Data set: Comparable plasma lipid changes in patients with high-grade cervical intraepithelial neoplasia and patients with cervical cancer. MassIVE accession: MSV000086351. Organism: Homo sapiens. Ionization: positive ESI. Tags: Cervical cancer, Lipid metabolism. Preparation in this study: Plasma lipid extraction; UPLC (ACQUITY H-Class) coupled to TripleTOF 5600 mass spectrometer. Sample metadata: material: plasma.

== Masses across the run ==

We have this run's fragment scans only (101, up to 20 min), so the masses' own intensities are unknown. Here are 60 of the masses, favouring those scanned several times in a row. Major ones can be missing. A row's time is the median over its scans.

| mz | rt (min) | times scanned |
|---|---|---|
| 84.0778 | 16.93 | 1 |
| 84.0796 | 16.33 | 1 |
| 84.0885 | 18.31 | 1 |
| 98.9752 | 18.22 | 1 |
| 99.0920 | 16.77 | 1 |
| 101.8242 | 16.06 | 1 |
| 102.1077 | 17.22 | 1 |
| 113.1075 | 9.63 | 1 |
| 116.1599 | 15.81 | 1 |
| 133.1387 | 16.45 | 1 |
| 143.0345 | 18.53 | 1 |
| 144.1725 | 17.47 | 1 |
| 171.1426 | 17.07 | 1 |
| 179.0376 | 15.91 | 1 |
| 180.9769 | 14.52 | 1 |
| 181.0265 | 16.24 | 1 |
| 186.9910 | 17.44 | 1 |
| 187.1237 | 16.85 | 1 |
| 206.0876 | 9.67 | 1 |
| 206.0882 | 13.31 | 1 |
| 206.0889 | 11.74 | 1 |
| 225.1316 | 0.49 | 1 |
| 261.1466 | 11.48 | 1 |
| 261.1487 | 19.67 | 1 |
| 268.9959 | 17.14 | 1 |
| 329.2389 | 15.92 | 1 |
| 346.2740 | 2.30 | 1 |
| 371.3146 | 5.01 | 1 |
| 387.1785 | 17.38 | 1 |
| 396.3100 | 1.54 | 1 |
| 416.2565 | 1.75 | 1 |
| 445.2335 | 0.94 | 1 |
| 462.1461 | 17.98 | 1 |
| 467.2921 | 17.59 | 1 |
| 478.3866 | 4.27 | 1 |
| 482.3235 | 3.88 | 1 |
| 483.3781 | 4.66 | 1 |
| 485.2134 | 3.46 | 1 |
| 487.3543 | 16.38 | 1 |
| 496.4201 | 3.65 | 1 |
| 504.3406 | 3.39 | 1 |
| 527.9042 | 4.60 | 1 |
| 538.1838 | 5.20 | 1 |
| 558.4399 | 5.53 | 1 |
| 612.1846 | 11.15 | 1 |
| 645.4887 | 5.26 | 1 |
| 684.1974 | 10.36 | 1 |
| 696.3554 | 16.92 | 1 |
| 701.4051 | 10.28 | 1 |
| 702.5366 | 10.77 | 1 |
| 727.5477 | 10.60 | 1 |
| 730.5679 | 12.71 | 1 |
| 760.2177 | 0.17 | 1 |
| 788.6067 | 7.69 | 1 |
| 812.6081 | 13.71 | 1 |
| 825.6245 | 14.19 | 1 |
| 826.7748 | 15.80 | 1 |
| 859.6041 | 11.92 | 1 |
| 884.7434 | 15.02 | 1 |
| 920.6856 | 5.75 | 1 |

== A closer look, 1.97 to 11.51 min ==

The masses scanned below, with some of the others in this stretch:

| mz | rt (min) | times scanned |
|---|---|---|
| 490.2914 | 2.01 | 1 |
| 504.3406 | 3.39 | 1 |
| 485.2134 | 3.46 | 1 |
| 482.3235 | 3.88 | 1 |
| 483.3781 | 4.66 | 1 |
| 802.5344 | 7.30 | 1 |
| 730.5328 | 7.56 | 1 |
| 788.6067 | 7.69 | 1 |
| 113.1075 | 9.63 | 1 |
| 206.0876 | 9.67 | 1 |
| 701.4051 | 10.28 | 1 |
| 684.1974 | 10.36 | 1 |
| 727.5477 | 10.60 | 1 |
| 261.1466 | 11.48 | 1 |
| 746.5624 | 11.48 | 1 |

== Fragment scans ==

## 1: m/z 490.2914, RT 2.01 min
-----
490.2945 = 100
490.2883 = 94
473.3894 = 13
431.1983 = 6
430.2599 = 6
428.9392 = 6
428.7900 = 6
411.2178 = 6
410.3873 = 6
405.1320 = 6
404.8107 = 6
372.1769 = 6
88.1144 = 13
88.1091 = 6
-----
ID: Tentative composition C22H46NNaO7P+. A better scan would help confirm this.

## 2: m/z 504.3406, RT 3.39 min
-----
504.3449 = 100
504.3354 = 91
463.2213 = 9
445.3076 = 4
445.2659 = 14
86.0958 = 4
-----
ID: Tentative composition C26H51NO6P+.

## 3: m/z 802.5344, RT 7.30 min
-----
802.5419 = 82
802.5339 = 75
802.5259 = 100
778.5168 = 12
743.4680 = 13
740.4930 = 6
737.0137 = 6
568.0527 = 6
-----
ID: Tentative composition C44H78NNaO8P+.

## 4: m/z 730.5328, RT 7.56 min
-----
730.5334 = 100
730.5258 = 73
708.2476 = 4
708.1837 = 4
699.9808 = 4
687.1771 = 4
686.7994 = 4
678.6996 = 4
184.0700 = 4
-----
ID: Tentative composition C40H77NO8P+.

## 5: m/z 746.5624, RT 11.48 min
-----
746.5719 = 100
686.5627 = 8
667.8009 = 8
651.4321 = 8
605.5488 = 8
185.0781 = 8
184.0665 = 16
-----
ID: Tentative composition C41H81NO8P+. (p = 0.82). Class: Glycerophospholipids.
Peak assignments: m/z 605.5488 C39H73O4+; m/z 746.5719 C41H81NO8P+ (precursor)

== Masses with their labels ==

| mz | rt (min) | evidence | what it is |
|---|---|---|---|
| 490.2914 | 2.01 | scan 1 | tentatively C22H46NNaO7P+ |
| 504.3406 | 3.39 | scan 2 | tentatively C26H51NO6P+ |
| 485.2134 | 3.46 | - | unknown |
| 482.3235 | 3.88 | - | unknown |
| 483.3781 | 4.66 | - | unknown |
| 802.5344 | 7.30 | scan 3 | tentatively C44H78NNaO8P+ |
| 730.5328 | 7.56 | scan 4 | tentatively C40H77NO8P+ |
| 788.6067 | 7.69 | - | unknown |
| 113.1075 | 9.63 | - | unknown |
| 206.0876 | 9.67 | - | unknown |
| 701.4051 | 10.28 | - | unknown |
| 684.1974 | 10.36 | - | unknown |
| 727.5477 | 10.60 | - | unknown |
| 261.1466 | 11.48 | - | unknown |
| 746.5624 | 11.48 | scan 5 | tentatively C41H81NO8P+ |